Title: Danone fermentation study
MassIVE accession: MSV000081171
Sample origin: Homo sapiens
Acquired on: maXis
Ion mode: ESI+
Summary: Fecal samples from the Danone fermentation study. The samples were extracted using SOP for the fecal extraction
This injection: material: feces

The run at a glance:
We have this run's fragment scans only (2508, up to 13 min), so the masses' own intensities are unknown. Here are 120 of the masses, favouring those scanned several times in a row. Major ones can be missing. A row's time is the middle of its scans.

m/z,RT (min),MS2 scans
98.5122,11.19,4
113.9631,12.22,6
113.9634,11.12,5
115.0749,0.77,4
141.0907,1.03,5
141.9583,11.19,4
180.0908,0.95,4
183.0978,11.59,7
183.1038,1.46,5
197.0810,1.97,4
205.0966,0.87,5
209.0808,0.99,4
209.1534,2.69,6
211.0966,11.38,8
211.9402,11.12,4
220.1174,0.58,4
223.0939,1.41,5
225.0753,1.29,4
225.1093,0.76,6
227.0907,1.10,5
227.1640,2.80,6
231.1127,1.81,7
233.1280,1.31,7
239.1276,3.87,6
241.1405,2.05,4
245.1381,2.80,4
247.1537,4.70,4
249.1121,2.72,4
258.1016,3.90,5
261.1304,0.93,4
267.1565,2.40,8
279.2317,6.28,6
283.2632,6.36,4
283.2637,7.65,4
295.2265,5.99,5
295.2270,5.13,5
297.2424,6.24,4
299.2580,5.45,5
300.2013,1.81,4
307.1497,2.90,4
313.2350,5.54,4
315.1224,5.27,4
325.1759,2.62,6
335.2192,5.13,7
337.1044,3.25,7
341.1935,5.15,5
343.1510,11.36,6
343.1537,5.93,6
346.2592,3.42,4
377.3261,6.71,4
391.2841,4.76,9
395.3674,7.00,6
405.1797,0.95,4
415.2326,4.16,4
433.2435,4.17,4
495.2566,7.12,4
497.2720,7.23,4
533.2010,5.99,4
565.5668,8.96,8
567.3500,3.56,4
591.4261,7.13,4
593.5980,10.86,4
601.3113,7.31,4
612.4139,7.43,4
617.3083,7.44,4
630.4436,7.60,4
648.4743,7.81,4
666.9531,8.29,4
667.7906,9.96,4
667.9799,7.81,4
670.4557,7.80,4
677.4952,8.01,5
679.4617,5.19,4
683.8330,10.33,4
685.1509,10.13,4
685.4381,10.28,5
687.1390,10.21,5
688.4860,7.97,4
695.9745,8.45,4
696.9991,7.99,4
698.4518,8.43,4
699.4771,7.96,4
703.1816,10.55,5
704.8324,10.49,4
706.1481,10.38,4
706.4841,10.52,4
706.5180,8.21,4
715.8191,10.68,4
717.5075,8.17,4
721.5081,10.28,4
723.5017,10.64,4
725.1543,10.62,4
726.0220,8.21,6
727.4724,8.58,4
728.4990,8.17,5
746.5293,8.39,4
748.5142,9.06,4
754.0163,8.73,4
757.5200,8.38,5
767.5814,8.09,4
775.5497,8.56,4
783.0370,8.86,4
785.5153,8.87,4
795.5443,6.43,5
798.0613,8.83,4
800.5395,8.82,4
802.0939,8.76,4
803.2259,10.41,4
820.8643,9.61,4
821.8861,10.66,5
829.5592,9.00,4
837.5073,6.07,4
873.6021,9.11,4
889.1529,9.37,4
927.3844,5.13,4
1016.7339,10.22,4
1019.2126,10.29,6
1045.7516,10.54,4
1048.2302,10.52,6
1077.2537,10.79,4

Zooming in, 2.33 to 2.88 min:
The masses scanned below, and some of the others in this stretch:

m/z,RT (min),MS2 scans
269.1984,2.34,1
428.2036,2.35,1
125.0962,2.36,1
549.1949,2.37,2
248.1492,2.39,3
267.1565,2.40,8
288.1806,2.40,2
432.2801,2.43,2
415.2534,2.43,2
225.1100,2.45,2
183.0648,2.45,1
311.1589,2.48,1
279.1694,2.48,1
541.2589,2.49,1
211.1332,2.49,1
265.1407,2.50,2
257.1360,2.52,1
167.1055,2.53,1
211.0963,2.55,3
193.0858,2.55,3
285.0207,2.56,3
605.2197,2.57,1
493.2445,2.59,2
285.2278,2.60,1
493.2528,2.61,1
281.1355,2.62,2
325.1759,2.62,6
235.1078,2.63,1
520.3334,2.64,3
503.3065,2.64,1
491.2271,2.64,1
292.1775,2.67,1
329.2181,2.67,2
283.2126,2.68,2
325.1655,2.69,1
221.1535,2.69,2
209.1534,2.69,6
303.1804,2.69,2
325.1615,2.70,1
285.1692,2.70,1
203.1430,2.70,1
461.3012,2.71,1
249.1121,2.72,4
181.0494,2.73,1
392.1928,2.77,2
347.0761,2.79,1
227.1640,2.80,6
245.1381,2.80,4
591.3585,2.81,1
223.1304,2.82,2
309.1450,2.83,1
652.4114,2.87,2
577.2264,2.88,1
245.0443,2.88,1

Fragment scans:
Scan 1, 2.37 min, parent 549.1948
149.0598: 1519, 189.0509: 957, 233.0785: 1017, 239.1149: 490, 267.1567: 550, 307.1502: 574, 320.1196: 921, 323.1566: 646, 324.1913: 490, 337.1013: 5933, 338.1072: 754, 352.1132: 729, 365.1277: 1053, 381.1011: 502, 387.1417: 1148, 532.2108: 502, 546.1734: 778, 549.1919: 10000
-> Mass differences fit C6H10O5 to 387.1417.

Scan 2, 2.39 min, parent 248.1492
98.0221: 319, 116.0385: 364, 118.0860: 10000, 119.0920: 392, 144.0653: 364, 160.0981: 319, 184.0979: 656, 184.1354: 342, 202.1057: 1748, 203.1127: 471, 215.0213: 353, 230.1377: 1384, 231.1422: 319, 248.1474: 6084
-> Likely formula C11H21NO5 ([M+H]+, ion C11H22NO5+). A better scan would help confirm this. (p = 0.81).
Annotated peaks: 248.1474: C11H22NO5+ (precursor); 230.1377: C11H20NO4+; 118.0860: C5H12NO2+

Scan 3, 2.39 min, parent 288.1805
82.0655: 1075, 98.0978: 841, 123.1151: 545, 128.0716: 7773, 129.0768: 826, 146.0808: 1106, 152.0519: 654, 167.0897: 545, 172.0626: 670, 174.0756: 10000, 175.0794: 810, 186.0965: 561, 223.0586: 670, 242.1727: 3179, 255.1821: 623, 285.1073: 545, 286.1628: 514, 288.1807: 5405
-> Ion formula probably C14H26NO5+. A better scan would help confirm this. (p = 0.73).
Annotated peaks: 288.1807: C14H26NO5+ (precursor); 174.0756: C7H12NO4+; 146.0808: C6H12NO3+; 82.0655: C5H8N+

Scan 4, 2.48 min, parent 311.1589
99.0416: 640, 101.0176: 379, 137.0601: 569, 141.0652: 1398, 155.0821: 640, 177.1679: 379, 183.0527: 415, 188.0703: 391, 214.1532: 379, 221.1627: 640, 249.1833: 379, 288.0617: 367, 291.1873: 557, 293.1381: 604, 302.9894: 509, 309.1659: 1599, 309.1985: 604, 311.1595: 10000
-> By mass alone: 141.0652 C6H9N2O2+, 137.0601 C8H9O2+.

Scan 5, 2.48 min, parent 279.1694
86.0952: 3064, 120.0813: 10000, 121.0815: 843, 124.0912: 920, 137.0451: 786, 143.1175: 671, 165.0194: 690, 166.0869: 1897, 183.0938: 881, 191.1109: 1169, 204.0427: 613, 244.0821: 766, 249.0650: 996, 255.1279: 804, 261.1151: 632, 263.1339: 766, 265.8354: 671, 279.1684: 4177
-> [M+H]+ of C15H22N2O3; probably H-Leu-Phe-OH, CC(C)CC(N)C(=O)NC(Cc1ccccc1)C(=O)O or a near isomer. (p = 0.75).
Annotated peaks: 279.1684: C15H23N2O3+ (precursor); 166.0869: C9H12NO2+; 143.1175: C7H15N2O+; 120.0813: C8H10N+
Chance of each structure for C15H22N2O3 [M+H]+: H-Leu-Phe-OH, CC(C)CC(N)C(=O)NC(Cc1ccccc1)C(=O)O 0.24; 2-(2-aminohexanoylamino)-3-phenylpropanoic acid, CCCCC(N)C(=O)NC(Cc1ccccc1)C(=O)O 0.04; H-Ile-Phe, CCC(C)C(N)C(=O)NC(Cc1ccccc1)C(=O)O 0.03; something else 0.69

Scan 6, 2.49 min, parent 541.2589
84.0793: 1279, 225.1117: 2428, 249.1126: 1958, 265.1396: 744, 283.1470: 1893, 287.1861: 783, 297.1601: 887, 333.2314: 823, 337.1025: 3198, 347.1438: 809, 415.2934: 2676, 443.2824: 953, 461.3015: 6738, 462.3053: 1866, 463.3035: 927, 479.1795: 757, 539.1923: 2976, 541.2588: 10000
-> Mass differences fit SO3 to 461.3015, H3PO4 to 443.2824.

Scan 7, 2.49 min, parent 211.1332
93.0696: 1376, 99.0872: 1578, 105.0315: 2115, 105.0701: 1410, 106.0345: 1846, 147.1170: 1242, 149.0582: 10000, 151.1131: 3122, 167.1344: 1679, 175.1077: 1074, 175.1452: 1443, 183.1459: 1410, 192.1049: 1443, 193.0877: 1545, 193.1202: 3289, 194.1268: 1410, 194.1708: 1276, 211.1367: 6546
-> Ion formula probably C12H19O3+.

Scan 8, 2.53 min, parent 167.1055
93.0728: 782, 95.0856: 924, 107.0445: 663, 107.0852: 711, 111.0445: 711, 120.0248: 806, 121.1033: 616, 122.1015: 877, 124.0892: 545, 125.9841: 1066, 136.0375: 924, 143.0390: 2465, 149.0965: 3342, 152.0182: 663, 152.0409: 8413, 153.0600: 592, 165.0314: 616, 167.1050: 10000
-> By mass alone: 149.0965 C10H13O+, 111.0445 C6H7O2+, 107.0852 C8H11+, 95.0856 C7H11+.

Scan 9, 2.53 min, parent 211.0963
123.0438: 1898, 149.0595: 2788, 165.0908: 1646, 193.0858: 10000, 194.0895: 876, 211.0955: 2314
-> Composition C11H15O4+; not identified further. (p = 1.00).
Annotated peaks: 211.0955: C11H15O4+ (precursor); 193.0858: C11H13O3+; 165.0908: C10H13O2+; 149.0595: C9H9O2+; 123.0438: C7H7O2+

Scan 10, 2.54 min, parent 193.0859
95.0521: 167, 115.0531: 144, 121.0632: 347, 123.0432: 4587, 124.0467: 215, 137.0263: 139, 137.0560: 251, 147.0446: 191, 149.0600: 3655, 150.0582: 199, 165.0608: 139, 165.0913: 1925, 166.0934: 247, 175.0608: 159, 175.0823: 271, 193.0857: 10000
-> Composition C11H13O3+; not identified further. A better scan would help confirm this. (p = 0.98).
Annotated peaks: 193.0857: C11H13O3+ (precursor); 165.0913: C10H13O2+; 149.0600: C9H9O2+; 147.0446: C9H7O2+; 123.0432: C7H7O2+

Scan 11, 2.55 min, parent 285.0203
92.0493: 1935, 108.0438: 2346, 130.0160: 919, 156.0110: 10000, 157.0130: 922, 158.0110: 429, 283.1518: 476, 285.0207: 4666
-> C10H9ClN4O2S, seen as [M+H]+; assigned to Sulfachloropyridazine, Nc1ccc(S(=O)(=O)Nc2ccc(Cl)nn2)cc1. (p = 0.91). Likely class: Benzene and substituted derivatives.
Annotated peaks: 285.0207: C10H10ClN4O2S+ (precursor); 158.0110: C5H5ClN3O+; 156.0110: C6H6NO2S+ from *S(=O)(=O)c1ccc(N)cc1; 130.0160: C4H5ClN3+ from *Nc1ccc(Cl)nn1; 108.0438: C6H6NO+; 92.0493: C6H6N+ from *c1ccc(N)cc1
Chance of each structure for C10H9ClN4O2S [M+H]+: Sulfachloropyridazine, Nc1ccc(S(=O)(=O)Nc2ccc(Cl)nn2)cc1 0.91; Sulfaclozine, Nc1ccc(S(=O)(=O)Nc2cncc(Cl)n2)cc1 0.04; something else 0.05

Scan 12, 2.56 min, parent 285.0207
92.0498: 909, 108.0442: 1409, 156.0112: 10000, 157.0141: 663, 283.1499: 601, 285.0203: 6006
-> Sulfachloropyridazine, C10H9ClN4O2S, [M+H]+, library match (level 2). SMILES Nc1ccc(S(=O)(=O)Nc2ccc(Cl)nn2)cc1 The isomer Sulfaclozine (Nc1ccc(S(=O)(=O)Nc2cncc(Cl)n2)cc1) fits about as well.
Annotated peaks: 285.0203: C10H10ClN4O2S+ (precursor); 156.0112: C6H6NO2S+; 108.0442: C6H6NO+; 92.0498: C6H6N+

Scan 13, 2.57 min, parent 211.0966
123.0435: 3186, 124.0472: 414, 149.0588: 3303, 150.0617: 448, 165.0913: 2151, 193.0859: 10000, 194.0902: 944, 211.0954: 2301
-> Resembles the [M+H]+ spectrum of 4-Hydroxyphenyllactic acid (CC(O)(C(=O)O)c1ccc(O)cc1, m/z 183.0652); the precursor differs by +C2H4. Formula C11H14O4, [M+H]+. The link is tentative.
Annotated peaks: 211.0954: C11H15O4+ (precursor); 193.0859: C11H13O3+; 165.0913: C10H13O2+; 123.0435: C7H7O2+

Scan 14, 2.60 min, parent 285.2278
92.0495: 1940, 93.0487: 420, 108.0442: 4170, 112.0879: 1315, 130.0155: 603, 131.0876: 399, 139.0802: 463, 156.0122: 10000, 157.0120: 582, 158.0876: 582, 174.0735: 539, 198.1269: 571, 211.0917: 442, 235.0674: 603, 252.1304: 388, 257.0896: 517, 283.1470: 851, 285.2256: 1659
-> Unassigned.

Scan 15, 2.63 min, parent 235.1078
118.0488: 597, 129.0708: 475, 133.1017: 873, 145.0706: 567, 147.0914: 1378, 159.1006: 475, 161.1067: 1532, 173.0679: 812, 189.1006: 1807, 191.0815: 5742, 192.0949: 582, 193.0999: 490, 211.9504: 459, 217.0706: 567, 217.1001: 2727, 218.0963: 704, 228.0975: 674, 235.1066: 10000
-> Likely formula C12H14N2O3 ([M+H]+, ion C12H15N2O3+). (p = 0.79).
Annotated peaks: 235.1066: C12H15N2O3+ (precursor); 191.0815: C10H11N2O2+; 161.1067: C10H13N2+; 147.0914: C9H11N2+; 133.1017: C10H13+; 118.0488: C4H8NO3+

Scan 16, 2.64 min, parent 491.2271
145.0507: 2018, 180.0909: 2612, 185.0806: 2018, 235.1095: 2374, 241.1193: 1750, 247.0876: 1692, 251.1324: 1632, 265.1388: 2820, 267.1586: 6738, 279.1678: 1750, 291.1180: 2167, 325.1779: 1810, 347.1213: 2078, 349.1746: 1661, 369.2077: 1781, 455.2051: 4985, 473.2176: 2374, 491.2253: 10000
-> Ion formula probably C26H35O9+. A better scan would help confirm this.

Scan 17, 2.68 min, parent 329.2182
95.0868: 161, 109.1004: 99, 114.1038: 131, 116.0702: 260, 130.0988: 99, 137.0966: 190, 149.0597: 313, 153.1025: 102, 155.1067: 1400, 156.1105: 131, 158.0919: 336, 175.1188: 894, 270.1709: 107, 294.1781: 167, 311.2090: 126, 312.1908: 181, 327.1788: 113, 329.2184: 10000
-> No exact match. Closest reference: a known compound, CCCC=CC(=O)NC(CCCNC(=N)N)C(=O)O ([M+H]+ 271.1765), shifted by +58.0419 (+C3H6O). That gives C15H28N4O4 ([M+H]+). The scaffold is a hypothesis.
Annotated peaks: 329.2184: C15H29N4O4+ (precursor); 312.1908: C15H26N3O4+; 175.1188: C6H15N4O2+; 158.0919: C6H12N3O2+; 155.1067: C9H15O2+; 137.0966: C9H13O+; 116.0702: C5H10NO2+

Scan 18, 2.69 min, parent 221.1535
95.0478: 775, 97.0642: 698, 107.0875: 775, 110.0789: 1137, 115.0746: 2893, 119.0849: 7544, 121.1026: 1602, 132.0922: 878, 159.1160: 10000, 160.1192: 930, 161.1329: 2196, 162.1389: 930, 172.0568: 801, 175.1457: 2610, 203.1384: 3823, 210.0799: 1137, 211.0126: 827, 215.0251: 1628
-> Composition C14H21O2+; not identified further. (p = 0.99).
Annotated peaks: 161.1329: C12H17+; 159.1160: C12H15+; 119.0849: C9H11+; 115.0746: C6H11O2+; 97.0642: C6H9O+

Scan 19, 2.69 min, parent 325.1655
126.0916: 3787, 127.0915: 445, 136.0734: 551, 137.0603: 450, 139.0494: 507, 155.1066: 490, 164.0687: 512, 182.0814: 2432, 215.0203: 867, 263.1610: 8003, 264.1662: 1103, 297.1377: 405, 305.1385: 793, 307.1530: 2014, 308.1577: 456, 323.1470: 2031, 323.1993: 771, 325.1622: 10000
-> By mass alone: 155.1066 C9H15O2+, 139.0494 C6H7N2O2+, 126.0916 C7H12NO+.

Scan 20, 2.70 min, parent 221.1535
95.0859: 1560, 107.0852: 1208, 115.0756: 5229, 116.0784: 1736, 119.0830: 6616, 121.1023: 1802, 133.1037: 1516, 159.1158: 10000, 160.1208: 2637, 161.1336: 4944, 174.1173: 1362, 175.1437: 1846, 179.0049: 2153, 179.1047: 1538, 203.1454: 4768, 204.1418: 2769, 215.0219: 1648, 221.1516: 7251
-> By mass alone: 159.1158 C12H15+, 115.0756 C6H11O2+, 107.0852 C8H11+, 95.0859 C7H11+.

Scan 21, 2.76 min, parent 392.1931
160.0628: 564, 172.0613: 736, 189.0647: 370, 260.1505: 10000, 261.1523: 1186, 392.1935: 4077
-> Likely formula C18H25N5O5 ([M+H]+, ion C18H26N5O5+). (p = 0.98).
Annotated peaks: 392.1935: C18H26N5O5+ (precursor); 260.1505: C13H18N5O+; 172.0613: C8H6N5+
Chance of each structure for C18H25N5O5 [M+H]+: CCCCCC(O)c1cnc2c3ncn(C4OC(CO)C(O)C4O)c3ncn12 (in silico) 0.19; CCCCCC(O)C#Cc1nc(N)c2ncn(C3OC(CO)C(O)C3O)c2n1 0.12; something else 0.69

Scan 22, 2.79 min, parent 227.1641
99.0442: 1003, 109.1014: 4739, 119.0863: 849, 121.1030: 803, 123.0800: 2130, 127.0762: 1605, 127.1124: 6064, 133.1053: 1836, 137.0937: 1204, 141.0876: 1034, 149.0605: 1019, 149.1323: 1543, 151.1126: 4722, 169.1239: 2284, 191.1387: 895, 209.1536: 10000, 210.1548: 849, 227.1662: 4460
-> Likely formula C13H22O3 ([M+H]+, ion C13H23O3+). (p = 0.92).
Annotated peaks: 227.1662: C13H23O3+ (precursor); 209.1536: C13H21O2+; 149.1323: C11H17+; 127.1124: C8H15O+; 123.0800: C8H11O+; 109.1014: C8H13+; 99.0442: C5H7O2+

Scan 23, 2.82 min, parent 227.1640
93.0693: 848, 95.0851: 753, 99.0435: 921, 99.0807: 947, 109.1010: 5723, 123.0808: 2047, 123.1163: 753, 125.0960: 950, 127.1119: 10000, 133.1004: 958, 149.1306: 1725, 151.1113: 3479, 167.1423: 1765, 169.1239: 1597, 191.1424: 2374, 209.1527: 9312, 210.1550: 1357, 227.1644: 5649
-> Likely formula C13H22O3 ([M+H]+, ion C13H23O3+). (p = 0.90).
Annotated peaks: 227.1644: C13H23O3+ (precursor); 209.1527: C13H21O2+; 191.1424: C13H19O+; 167.1423: C11H19O+; 151.1113: C10H15O+; 133.1004: C10H13+; 127.1119: C8H15O+; 125.0960: C8H13O+; 123.1163: C9H15+; 123.0808: C8H11O+; 109.1010: C8H13+; 99.0807: C6H11O+; 99.0435: C5H7O2+; 95.0851: C7H11+; 93.0693: C7H9+
Chance of each structure for C13H22O3 [M+H]+: 6,6-dimethyl-2,5,10-undecanetrione, CC(=O)CCCC(C)(C)C(=O)CCC(C)=O 0.19; something else 0.81

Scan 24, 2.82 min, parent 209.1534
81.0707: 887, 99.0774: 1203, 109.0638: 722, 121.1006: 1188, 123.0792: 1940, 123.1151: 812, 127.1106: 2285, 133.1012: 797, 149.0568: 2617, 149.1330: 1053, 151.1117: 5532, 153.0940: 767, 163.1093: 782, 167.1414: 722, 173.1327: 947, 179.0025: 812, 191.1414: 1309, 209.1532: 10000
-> Composition C13H21O2+; not identified further. (p = 1.00).
Annotated peaks: 209.1532: C13H21O2+ (precursor); 173.1327: C13H17+; 151.1117: C10H15O+; 149.1330: C11H17+; 133.1012: C10H13+; 127.1106: C8H15O+; 123.0792: C8H11O+; 121.1006: C9H13+; 109.0638: C7H9O+
Chance of each structure for C13H20O2 [M+H]+: CC(=O)C=CC12OC1(C)CCCC2(C)C 0.47; hydroxy-beta-ionone, CC(=O)C=CC1=C(C)CC(O)CC1(C)C 0.04; C=C(C)C1CCC(C)(O)C1C=CC(C)=O 0.03; something else 0.46

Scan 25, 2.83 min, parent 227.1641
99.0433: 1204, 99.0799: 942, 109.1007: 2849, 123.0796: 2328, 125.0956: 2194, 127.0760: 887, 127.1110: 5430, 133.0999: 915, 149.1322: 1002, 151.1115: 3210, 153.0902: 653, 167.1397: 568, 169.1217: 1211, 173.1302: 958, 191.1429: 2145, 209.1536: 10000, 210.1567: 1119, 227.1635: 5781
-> Likely formula C13H22O3 ([M+H]+, ion C13H23O3+). (p = 0.89).
Annotated peaks: 227.1635: C13H23O3+ (precursor); 209.1536: C13H21O2+; 191.1429: C13H19O+; 169.1217: C10H17O2+; 153.0902: C9H13O2+; 151.1115: C10H15O+; 149.1322: C11H17+; 127.1110: C8H15O+; 127.0760: C7H11O2+; 125.0956: C8H13O+; 123.0796: C8H11O+; 109.1007: C8H13+; 99.0799: C6H11O+; 99.0433: C5H7O2+
Chance of each structure for C13H22O3 [M+H]+: 6,6-dimethyl-2,5,10-undecanetrione, CC(=O)CCCC(C)(C)C(=O)CCC(C)=O 0.19; something else 0.81

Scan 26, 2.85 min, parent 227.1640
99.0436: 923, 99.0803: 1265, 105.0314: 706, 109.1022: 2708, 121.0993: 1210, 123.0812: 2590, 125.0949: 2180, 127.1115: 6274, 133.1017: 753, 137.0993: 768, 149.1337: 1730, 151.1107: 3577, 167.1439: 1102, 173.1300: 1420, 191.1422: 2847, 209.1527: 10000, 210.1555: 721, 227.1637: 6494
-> Likely formula C13H22O3 ([M+H]+, ion C13H23O3+). (p = 0.95).
Annotated peaks: 227.1637: C13H23O3+ (precursor); 209.1527: C13H21O2+; 191.1422: C13H19O+; 151.1107: C10H15O+; 133.1017: C10H13+; 127.1115: C8H15O+; 125.0949: C8H13O+; 123.0812: C8H11O+; 99.0803: C6H11O+; 99.0436: C5H7O2+

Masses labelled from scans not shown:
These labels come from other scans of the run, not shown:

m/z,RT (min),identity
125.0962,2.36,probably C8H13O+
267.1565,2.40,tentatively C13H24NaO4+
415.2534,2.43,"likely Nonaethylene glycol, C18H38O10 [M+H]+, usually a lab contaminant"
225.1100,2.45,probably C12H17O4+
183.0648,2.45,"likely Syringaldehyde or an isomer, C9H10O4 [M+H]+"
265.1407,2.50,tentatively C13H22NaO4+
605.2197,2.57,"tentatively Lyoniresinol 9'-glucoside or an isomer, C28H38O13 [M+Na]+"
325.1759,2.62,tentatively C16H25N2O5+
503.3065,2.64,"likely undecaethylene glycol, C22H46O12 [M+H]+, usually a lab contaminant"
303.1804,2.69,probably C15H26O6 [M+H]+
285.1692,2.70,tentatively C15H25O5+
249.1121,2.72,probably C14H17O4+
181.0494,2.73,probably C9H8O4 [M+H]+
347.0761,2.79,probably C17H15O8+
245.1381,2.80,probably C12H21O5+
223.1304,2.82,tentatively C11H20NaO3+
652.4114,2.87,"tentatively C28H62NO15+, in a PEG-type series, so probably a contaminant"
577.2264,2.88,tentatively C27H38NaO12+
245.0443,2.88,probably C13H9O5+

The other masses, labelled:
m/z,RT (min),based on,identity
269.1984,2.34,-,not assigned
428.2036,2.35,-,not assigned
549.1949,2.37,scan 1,not assigned
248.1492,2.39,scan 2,probably C11H21NO5 [M+H]+
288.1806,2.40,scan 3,tentatively C14H26NO5+
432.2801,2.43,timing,"probably [M+NH4]+ of the molecule that gives 415.2534 (likely Nonaethylene glycol), usually a lab contaminant"
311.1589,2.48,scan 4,not assigned
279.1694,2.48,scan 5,"likely H-Leu-Phe-OH or an isomer, C15H22N2O3 [M+H]+"
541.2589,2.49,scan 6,not assigned
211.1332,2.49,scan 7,tentatively C12H19O3+
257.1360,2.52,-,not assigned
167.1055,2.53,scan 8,not assigned
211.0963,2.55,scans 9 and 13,probably C11H14O4 [M+H]+
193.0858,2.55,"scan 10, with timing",probably [M+H-H2O]+ of the molecule that gives 211.0963 (C11H14O4)
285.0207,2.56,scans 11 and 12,"Sulfachloropyridazine, C10H9ClN4O2S [M+H]+, often an added standard"
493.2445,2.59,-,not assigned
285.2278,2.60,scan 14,not assigned
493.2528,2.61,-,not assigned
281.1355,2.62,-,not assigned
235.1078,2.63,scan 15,probably C12H14N2O3 [M+H]+
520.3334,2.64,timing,"probably [M+NH4]+ of the molecule that gives 503.3065 (likely undecaethylene glycol), usually a lab contaminant"
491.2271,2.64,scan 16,tentatively C26H35O9+
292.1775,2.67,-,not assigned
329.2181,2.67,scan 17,probably C15H28N4O4 [M+H]+
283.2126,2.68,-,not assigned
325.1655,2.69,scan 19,not assigned
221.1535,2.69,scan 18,C14H21O2+
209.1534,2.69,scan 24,C13H21O2+
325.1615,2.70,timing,probably [M+Na]+ of the molecule that gives 303.1804 (C15H26O6)
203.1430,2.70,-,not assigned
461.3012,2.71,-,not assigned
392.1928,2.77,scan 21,probably C18H25N5O5 [M+H]+
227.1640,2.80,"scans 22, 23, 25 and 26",probably C13H22O3 [M+H]+
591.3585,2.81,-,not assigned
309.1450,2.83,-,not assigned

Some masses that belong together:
- At 2.43 min, 2 masses probably come from one molecule, likely Nonaethylene glycol (C18H38O10), usually a lab contaminant: 415.2534 [M+H]+ and 432.2801 [M+NH4]+.
- At 2.55 min, 2 masses probably come from one molecule, C11H14O4: 211.0963 [M+H]+ and 193.0858 [M+H-H2O]+.
- At 2.64 min, 2 masses probably come from one molecule, likely undecaethylene glycol (C22H46O12), usually a lab contaminant: 503.3065 [M+H]+ and 520.3334 [M+NH4]+.
- At 2.69 min, 2 masses probably come from one molecule, C15H26O6: 303.1804 [M+H]+ and 325.1615 [M+Na]+.